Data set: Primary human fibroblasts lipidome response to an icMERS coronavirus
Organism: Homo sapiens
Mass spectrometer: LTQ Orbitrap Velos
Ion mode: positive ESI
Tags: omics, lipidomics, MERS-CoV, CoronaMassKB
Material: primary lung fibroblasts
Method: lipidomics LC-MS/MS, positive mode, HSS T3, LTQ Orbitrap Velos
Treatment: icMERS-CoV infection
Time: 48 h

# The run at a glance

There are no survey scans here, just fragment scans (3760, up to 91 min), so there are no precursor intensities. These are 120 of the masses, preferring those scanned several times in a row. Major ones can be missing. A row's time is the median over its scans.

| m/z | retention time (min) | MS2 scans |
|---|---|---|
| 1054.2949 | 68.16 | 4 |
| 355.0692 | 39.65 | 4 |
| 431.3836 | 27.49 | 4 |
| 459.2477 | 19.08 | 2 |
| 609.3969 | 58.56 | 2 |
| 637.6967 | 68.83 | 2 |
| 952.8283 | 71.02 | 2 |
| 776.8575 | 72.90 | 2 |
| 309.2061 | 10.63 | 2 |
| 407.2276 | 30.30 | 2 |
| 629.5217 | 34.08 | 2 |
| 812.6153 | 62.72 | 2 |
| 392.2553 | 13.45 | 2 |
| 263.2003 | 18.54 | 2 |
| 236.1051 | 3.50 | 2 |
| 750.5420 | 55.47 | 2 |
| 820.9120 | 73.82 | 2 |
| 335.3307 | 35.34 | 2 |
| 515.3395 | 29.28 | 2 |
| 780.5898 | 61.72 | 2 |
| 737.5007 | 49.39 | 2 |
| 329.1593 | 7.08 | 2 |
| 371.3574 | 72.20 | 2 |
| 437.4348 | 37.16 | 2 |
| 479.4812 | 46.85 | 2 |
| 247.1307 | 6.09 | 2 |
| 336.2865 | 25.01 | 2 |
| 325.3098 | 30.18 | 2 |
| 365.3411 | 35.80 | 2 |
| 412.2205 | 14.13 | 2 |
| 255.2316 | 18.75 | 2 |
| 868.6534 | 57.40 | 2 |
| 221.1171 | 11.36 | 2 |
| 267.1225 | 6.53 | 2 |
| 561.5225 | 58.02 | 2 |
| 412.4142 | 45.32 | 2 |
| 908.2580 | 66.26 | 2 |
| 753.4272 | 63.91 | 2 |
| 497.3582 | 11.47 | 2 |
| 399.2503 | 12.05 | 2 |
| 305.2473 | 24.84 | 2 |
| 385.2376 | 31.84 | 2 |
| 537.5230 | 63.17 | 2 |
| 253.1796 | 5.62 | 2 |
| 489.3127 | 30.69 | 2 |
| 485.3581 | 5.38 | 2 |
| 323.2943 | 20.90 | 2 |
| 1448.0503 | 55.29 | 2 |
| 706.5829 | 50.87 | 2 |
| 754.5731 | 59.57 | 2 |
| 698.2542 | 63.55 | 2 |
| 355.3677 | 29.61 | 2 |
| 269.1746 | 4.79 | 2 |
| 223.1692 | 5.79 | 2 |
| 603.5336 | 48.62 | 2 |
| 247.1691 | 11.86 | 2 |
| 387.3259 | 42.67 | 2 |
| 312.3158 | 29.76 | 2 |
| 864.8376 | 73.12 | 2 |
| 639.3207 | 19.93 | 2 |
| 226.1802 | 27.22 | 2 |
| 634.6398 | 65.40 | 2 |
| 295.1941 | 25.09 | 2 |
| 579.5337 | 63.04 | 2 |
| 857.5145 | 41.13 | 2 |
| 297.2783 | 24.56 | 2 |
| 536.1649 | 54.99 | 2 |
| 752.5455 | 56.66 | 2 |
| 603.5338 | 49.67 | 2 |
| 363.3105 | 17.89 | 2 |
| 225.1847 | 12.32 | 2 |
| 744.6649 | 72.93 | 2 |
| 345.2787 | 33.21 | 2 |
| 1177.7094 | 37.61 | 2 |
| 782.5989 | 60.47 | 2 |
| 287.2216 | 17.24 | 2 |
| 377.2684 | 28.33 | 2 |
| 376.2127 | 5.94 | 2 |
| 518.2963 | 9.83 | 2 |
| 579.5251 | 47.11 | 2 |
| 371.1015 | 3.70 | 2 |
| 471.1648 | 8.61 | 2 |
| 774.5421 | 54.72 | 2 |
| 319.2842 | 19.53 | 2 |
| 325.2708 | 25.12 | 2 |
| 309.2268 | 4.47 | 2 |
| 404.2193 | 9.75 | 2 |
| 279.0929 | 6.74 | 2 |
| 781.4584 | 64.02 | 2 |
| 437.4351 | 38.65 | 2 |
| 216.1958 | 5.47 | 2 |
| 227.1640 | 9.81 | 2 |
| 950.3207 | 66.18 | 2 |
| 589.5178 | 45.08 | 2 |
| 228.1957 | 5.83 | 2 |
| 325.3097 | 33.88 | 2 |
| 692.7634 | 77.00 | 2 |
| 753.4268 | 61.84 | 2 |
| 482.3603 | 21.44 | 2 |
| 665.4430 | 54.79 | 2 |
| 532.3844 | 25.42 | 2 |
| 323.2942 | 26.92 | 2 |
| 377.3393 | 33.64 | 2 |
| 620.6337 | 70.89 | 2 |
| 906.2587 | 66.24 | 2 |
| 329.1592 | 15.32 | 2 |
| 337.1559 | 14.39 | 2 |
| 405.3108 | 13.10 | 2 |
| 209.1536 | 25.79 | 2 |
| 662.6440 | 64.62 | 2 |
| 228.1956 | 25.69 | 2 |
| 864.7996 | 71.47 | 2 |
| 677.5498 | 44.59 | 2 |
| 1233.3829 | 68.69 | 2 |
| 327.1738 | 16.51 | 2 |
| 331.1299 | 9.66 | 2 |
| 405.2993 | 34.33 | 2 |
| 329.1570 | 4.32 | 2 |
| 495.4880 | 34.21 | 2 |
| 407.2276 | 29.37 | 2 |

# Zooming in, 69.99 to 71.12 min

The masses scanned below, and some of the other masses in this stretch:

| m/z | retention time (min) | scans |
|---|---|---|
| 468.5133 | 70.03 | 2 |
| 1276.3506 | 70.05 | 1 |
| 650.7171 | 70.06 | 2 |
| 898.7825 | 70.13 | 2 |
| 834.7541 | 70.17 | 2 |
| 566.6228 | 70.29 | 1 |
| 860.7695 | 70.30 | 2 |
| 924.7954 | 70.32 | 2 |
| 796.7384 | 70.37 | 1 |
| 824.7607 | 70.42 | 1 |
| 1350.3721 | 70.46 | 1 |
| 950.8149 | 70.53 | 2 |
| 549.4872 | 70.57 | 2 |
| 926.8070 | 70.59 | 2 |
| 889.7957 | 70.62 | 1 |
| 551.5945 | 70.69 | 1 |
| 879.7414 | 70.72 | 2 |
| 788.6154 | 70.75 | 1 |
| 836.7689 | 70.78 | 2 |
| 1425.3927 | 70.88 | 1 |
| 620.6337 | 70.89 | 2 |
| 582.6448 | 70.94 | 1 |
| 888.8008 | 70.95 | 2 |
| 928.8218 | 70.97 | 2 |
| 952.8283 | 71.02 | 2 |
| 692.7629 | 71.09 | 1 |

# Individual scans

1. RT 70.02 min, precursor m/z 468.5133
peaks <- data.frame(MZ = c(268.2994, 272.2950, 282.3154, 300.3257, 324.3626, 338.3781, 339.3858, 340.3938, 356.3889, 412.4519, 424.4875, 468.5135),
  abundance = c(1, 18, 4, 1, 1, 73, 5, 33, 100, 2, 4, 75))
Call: Likely formula C31H66NO ([M]+, ion C31H66NO+).
Peak formulas, by exact mass: 272.2950 = C17H38NO+; 282.3154 = C19H40N+; 338.3781 = C23H48N+; 340.3938 = C23H50N+; 356.3889 = C23H50NO+; 424.4875 = C29H62N+; 468.5135 = C31H66NO+ precursor

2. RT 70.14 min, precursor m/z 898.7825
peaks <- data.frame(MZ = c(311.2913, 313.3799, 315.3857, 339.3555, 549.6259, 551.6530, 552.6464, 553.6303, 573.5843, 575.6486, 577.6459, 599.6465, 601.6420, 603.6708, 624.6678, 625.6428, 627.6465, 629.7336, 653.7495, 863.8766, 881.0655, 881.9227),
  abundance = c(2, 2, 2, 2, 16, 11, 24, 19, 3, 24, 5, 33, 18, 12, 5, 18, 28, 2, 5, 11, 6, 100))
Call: Ion formula probably C57H104NO6+.

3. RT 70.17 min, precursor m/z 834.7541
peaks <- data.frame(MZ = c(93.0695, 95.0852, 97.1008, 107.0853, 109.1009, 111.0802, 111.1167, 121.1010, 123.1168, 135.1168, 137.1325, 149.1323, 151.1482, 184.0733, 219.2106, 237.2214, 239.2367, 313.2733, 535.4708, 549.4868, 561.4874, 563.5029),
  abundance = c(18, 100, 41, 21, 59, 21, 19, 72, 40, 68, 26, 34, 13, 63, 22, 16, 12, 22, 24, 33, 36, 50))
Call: Level 3: TG 49:2 | C52H96O6 | [M+NH4]+.
Peak formulas, by exact mass: 93.0695 = C7H9+; 95.0852 = C7H11+; 97.1008 = C7H13+; 107.0853 = C8H11+; 109.1009 = C8H13+; 111.0802 = C7H11O+; 111.1167 = C8H15+; 121.1010 = C9H13+; 123.1168 = C9H15+; 135.1168 = C10H15+; 137.1325 = C10H17+; 149.1323 = C11H17+; 151.1482 = C11H19+; 219.2106 = C16H27+; 237.2214 = C16H29O+; 239.2367 = C16H31O+; 313.2733 = C19H37O3+; 535.4708 = C34H63O4+; 549.4868 = C35H65O4+; 561.4874 = C36H65O4+; 563.5029 = C36H67O4+

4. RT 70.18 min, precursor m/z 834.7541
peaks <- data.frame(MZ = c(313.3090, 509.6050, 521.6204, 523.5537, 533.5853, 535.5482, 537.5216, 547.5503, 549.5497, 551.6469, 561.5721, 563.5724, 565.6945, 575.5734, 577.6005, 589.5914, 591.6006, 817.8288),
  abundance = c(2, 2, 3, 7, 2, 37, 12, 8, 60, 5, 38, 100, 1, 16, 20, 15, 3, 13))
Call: Ion formula probably C52H100NO6+.

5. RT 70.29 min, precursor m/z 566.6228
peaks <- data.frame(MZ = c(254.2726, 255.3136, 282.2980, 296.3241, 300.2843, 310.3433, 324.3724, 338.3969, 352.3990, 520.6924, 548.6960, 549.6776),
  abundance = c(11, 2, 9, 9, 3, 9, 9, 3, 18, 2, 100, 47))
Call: Ion formula C38H80NO+; adduct and structure open. A better scan would help confirm this.

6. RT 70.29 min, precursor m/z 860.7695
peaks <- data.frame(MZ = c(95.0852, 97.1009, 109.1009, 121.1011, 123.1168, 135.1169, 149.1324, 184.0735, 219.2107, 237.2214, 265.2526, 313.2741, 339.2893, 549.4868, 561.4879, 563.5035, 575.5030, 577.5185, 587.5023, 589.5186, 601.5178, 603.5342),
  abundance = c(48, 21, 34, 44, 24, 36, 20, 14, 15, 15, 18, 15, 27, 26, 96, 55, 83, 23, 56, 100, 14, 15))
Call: [M+NH4]+ of TG 51:3, C54H98O6 (rule-based lipid annotation).
Peak formulas, by exact mass: 95.0852 = C7H11+; 97.1009 = C7H13+; 109.1009 = C8H13+; 121.1011 = C9H13+; 123.1168 = C9H15+; 135.1169 = C10H15+; 149.1324 = C11H17+; 219.2107 = C16H27+; 237.2214 = C16H29O+; 265.2526 = C18H33O+; 313.2741 = C19H37O3+; 339.2893 = C21H39O3+; 549.4868 = C35H65O4+; 561.4879 = C36H65O4+; 563.5035 = C36H67O4+; 575.5030 = C37H67O4+; 577.5185 = C37H69O4+; 587.5023 = C38H67O4+; 589.5186 = C38H69O4+; 601.5178 = C39H69O4+; 603.5342 = C39H71O4+

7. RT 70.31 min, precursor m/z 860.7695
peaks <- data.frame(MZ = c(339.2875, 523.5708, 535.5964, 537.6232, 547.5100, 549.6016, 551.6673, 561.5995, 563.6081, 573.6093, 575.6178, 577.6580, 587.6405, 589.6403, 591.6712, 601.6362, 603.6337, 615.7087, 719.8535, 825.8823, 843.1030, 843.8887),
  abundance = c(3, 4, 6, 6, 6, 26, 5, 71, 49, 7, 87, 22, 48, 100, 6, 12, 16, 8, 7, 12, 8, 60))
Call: Ion formula probably C54H102NO6+.

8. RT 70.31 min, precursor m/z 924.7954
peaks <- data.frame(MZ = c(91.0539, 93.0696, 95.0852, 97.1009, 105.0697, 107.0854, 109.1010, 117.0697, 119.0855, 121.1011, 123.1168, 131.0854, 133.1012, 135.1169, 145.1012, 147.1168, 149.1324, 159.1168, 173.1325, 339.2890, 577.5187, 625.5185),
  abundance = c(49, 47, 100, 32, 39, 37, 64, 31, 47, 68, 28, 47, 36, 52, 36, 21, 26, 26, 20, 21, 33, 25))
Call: [M+NH4]+ of TG 56:6, C59H102O6 (rule-based lipid annotation).
Peak formulas, by exact mass: 91.0539 = C7H7+; 93.0696 = C7H9+; 95.0852 = C7H11+; 97.1009 = C7H13+; 105.0697 = C8H9+; 107.0854 = C8H11+; 109.1010 = C8H13+; 117.0697 = C9H9+; 119.0855 = C9H11+; 121.1011 = C9H13+; 123.1168 = C9H15+; 131.0854 = C10H11+; 133.1012 = C10H13+; 135.1169 = C10H15+; 145.1012 = C11H13+; 147.1168 = C11H15+; 149.1324 = C11H17+; 159.1168 = C12H15+; 173.1325 = C13H17+; 339.2890 = C21H39O3+; 577.5187 = C37H69O4+; 625.5185 = C41H69O4+

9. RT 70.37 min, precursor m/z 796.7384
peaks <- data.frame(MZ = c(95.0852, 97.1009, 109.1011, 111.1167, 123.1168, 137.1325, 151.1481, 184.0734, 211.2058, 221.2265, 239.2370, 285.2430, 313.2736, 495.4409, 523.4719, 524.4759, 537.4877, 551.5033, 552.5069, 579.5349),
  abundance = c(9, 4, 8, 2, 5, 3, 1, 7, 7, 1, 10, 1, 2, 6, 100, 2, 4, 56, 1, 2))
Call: Level 3: TG 46:0 | C49H94O6 | [M+NH4]+.
Peak formulas, by exact mass: 95.0852 = C7H11+; 109.1011 = C8H13+; 123.1168 = C9H15+; 211.2058 = C14H27O+; 239.2370 = C16H31O+; 495.4409 = C31H59O4+; 523.4719 = C33H63O4+; 551.5033 = C35H67O4+

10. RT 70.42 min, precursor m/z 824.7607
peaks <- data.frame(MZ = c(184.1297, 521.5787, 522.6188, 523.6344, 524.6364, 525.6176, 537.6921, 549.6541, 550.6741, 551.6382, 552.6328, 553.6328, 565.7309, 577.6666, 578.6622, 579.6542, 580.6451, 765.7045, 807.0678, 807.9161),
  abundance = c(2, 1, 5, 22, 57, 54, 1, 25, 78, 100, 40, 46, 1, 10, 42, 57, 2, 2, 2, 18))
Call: Ion formula probably C51H100NO6+. The selected precursor is its M+2 isotope peak.

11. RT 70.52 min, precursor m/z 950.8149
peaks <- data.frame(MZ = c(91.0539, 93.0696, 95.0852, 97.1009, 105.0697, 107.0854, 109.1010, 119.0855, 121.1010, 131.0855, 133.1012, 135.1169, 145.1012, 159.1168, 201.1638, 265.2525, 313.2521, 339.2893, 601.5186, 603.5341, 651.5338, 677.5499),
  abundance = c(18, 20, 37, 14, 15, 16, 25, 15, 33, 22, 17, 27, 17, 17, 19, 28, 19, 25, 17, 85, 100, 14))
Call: triacylglycerol; TG 58:7; C61H104O6; [M+NH4]+. Only the total of carbons and double bonds is known.
Peak formulas, by exact mass: 91.0539 = C7H7+; 93.0696 = C7H9+; 95.0852 = C7H11+; 97.1009 = C7H13+; 105.0697 = C8H9+; 107.0854 = C8H11+; 109.1010 = C8H13+; 119.0855 = C9H11+; 121.1010 = C9H13+; 131.0855 = C10H11+; 133.1012 = C10H13+; 135.1169 = C10H15+; 145.1012 = C11H13+; 159.1168 = C12H15+; 201.1638 = C15H21+; 265.2525 = C18H33O+; 313.2521 = C22H33O+; 339.2893 = C21H39O3+; 601.5186 = C39H69O4+; 603.5341 = C39H71O4+; 651.5338 = C43H71O4+; 677.5499 = C45H73O4+

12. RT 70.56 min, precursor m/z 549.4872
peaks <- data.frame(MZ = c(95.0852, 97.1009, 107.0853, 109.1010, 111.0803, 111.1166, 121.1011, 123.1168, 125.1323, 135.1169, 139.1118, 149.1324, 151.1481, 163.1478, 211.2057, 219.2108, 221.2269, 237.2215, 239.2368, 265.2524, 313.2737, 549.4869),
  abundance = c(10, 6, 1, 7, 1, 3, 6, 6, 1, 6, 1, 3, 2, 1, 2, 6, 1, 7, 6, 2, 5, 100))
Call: Ion formula C35H65O4+; adduct and structure open.
Peak formulas, by exact mass: 95.0852 = C7H11+; 97.1009 = C7H13+; 107.0853 = C8H11+; 109.1010 = C8H13+; 111.0803 = C7H11O+; 111.1166 = C8H15+; 121.1011 = C9H13+; 123.1168 = C9H15+; 125.1323 = C9H17+; 135.1169 = C10H15+; 139.1118 = C9H15O+; 149.1324 = C11H17+; 151.1481 = C11H19+; 163.1478 = C12H19+; 211.2057 = C14H27O+; 219.2108 = C16H27+; 221.2269 = C16H29+; 237.2215 = C16H29O+; 239.2368 = C16H31O+; 265.2524 = C18H33O+; 313.2737 = C19H37O3+; 549.4869 = C35H65O4+ precursor

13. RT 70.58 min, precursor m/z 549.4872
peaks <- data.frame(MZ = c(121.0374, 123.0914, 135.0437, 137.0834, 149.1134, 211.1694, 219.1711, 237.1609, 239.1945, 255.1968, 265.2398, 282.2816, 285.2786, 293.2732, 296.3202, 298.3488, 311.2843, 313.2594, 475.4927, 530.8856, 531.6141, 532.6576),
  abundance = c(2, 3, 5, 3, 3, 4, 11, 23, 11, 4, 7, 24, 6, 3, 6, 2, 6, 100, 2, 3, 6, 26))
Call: Ion formula C35H65O4+; adduct and structure open. A better scan would help confirm this. Some main peaks are unassigned, so the spectrum may be mixed.

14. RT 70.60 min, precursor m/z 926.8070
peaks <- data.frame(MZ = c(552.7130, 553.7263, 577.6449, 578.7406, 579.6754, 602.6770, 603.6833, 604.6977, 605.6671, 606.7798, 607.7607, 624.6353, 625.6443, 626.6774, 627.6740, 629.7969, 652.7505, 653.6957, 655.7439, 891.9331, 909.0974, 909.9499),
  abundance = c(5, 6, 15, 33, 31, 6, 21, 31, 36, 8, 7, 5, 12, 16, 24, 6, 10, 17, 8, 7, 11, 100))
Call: Ion formula probably C59H106NO6+. The selected precursor is its M+2 isotope peak.

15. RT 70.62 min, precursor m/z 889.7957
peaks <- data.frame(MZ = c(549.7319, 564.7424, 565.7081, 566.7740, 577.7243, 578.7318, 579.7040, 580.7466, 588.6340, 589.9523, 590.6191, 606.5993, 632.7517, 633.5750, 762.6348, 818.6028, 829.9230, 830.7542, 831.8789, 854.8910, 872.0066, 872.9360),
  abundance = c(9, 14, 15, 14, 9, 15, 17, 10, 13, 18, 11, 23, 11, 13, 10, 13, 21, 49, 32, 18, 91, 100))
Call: Ion formula probably C55H105N2O6+. This ion alone may not settle the call. Some main peaks are unassigned, so the spectrum may be mixed.

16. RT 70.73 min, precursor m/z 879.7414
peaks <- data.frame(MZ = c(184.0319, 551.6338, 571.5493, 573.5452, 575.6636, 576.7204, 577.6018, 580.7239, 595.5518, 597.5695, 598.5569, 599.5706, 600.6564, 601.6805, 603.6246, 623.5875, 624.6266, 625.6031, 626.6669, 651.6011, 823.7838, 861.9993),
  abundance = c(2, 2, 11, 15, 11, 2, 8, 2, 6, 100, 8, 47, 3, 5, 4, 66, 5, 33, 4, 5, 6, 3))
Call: Ion formula C55H100NaO6+; adduct and structure open. A better scan would help confirm this. Some main peaks are unassigned, so the spectrum may be mixed.

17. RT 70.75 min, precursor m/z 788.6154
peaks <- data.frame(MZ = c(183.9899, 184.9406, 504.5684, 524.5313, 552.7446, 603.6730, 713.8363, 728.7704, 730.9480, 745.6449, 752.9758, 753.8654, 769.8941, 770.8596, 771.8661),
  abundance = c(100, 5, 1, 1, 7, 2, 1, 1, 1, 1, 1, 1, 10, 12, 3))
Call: Ion formula probably C44H87NO8P+. A better scan would help confirm this. Some main peaks are unassigned, so the spectrum may be mixed.

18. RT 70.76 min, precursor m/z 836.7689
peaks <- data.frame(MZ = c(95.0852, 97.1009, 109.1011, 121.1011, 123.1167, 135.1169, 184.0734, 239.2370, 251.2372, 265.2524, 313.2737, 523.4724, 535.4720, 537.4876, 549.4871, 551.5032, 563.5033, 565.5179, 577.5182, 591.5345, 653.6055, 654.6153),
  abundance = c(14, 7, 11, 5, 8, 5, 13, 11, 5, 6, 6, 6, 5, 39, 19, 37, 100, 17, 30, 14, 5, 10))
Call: triacylglycerol; TG 49:1; C52H98O6; [M+NH4]+.
Peak formulas, by exact mass: 95.0852 = C7H11+; 97.1009 = C7H13+; 109.1011 = C8H13+; 121.1011 = C9H13+; 123.1167 = C9H15+; 135.1169 = C10H15+; 239.2370 = C16H31O+; 251.2372 = C17H31O+; 265.2524 = C18H33O+; 313.2737 = C19H37O3+; 523.4724 = C33H63O4+; 535.4720 = C34H63O4+; 537.4876 = C34H65O4+; 549.4871 = C35H65O4+; 551.5032 = C35H67O4+; 563.5033 = C36H67O4+; 565.5179 = C36H69O4+; 577.5182 = C37H69O4+; 591.5345 = C38H71O4+; 653.6055 = C41H81O5+

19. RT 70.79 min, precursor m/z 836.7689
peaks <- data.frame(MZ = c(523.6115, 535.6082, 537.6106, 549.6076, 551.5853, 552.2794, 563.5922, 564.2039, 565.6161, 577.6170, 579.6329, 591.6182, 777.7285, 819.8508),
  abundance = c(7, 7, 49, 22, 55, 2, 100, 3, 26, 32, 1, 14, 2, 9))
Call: Ion formula C52H102NO6+; adduct and structure open. A better scan would help confirm this.

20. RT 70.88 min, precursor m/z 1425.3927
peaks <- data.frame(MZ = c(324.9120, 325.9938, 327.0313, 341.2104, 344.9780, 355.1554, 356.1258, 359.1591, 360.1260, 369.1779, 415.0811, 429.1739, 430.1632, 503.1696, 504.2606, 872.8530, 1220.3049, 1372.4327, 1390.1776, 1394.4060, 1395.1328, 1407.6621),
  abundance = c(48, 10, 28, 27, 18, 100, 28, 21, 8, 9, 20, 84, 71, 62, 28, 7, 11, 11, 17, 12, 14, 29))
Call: Likely siloxane background ion. A better scan would help confirm this.

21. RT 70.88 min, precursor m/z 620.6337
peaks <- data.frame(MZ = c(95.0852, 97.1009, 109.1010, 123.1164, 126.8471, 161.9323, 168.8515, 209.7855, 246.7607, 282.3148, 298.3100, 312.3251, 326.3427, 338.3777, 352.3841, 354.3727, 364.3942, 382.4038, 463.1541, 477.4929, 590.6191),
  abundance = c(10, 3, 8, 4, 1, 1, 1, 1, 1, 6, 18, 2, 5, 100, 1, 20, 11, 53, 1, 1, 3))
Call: Ion formula C41H82NO2+; adduct and structure open.
Peak formulas, by exact mass: 95.0852 = C7H11+; 109.1010 = C8H13+; 282.3148 = C19H40N+; 298.3100 = C19H40NO+; 326.3427 = C21H44NO+; 338.3777 = C23H48N+; 354.3727 = C23H48NO+; 364.3942 = C25H50N+; 382.4038 = C25H52NO+

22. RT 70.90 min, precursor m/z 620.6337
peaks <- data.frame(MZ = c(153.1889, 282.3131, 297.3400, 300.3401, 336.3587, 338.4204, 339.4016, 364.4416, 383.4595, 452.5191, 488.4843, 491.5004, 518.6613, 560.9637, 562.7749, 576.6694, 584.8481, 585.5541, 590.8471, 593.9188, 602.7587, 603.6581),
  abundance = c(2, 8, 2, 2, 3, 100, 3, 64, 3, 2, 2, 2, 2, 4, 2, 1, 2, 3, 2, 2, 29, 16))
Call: Ion formula C41H82NO2+; adduct and structure open. A better scan would help confirm this. Some main peaks are unassigned, so the spectrum may be mixed.

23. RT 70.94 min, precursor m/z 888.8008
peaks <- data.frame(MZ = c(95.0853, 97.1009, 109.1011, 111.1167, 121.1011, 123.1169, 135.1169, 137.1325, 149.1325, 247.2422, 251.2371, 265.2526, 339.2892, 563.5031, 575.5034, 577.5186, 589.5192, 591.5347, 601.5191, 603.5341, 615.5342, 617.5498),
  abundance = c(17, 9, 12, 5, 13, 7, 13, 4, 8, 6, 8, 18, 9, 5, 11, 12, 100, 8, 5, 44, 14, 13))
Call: Level 3: TG 53:3 | C56H102O6 | [M+NH4]+. Only the total of carbons and double bonds is known.
Peak formulas, by exact mass: 95.0853 = C7H11+; 97.1009 = C7H13+; 109.1011 = C8H13+; 111.1167 = C8H15+; 121.1011 = C9H13+; 123.1169 = C9H15+; 135.1169 = C10H15+; 137.1325 = C10H17+; 149.1325 = C11H17+; 247.2422 = C18H31+; 251.2371 = C17H31O+; 265.2526 = C18H33O+; 339.2892 = C21H39O3+; 563.5031 = C36H67O4+; 575.5034 = C37H67O4+; 577.5186 = C37H69O4+; 589.5192 = C38H69O4+; 591.5347 = C38H71O4+; 601.5191 = C39H69O4+; 603.5341 = C39H71O4+; 615.5342 = C40H71O4+; 617.5498 = C40H73O4+

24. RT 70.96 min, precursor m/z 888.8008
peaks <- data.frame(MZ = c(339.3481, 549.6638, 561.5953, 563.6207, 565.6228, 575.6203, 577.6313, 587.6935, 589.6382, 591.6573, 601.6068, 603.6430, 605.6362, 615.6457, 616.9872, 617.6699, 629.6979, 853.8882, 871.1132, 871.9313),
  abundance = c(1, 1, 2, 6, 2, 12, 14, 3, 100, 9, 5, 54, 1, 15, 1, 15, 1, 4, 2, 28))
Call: Ion formula C56H106NO6+; adduct and structure open. A better scan would help confirm this.

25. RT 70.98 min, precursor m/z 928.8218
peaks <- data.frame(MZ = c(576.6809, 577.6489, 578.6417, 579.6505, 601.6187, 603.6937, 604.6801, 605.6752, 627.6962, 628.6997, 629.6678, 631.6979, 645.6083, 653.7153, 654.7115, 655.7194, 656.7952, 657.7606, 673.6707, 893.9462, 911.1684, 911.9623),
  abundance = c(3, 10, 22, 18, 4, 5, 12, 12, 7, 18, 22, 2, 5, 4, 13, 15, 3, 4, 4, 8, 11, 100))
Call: Ion formula C59H108NO6+; adduct and structure open. The selected precursor is its M+2 isotope peak.

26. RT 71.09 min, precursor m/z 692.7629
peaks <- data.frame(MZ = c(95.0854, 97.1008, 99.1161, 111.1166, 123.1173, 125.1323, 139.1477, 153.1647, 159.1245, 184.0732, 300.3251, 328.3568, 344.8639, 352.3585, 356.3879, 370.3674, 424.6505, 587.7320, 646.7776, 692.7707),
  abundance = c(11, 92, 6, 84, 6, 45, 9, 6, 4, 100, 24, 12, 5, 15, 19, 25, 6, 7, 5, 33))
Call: Low-mass fragments fit 139.1477 C10H19+, 125.1323 C9H17+, 123.1173 C9H15+, 111.1166 C8H15+, 99.1161 C7H15+, 97.1008 C7H13+, 95.0854 C7H11+.

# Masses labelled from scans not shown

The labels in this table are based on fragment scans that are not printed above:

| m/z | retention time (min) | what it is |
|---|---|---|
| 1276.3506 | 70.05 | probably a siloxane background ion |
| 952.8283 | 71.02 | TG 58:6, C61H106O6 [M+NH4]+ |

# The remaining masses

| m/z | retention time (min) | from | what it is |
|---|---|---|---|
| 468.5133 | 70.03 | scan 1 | probably C31H66NO [M]+ |
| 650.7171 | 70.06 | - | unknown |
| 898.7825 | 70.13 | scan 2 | tentatively C57H104NO6+ |
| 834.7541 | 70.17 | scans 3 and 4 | TG 49:2, C52H96O6 [M+NH4]+ |
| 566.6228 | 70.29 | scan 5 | probably C38H80NO+ |
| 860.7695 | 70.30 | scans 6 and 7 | TG 51:3, C54H98O6 [M+NH4]+ |
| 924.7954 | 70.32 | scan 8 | TG 56:6, C59H102O6 [M+NH4]+ |
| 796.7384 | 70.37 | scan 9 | TG 46:0, C49H94O6 [M+NH4]+ |
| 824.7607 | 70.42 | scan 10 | perhaps an isotope peak of C51H100NO6+ |
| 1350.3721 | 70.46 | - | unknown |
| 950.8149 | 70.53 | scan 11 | TG 58:7, C61H104O6 [M+NH4]+ |
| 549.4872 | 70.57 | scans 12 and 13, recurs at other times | C35H65O4+ (perhaps background, or a peak's tail) |
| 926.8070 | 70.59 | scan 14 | perhaps an isotope peak of C59H106NO6+ |
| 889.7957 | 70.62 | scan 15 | tentatively C55H105N2O6+ (the spectrum may be mixed) |
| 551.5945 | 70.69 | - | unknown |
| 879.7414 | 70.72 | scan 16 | probably C55H100NaO6+ (the spectrum may be mixed) |
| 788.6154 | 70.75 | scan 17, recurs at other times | tentatively C44H87NO8P+ (the spectrum may be mixed) (perhaps background, or a peak's tail) |
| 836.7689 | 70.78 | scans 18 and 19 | TG 49:1, C52H98O6 [M+NH4]+ |
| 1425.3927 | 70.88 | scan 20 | probably a siloxane background ion |
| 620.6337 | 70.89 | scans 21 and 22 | C41H82NO2+ |
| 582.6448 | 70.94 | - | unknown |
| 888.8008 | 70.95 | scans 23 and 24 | TG 53:3, C56H102O6 [M+NH4]+ |
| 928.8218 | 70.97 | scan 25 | perhaps an isotope peak of C59H108NO6+ |
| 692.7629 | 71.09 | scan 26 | unknown |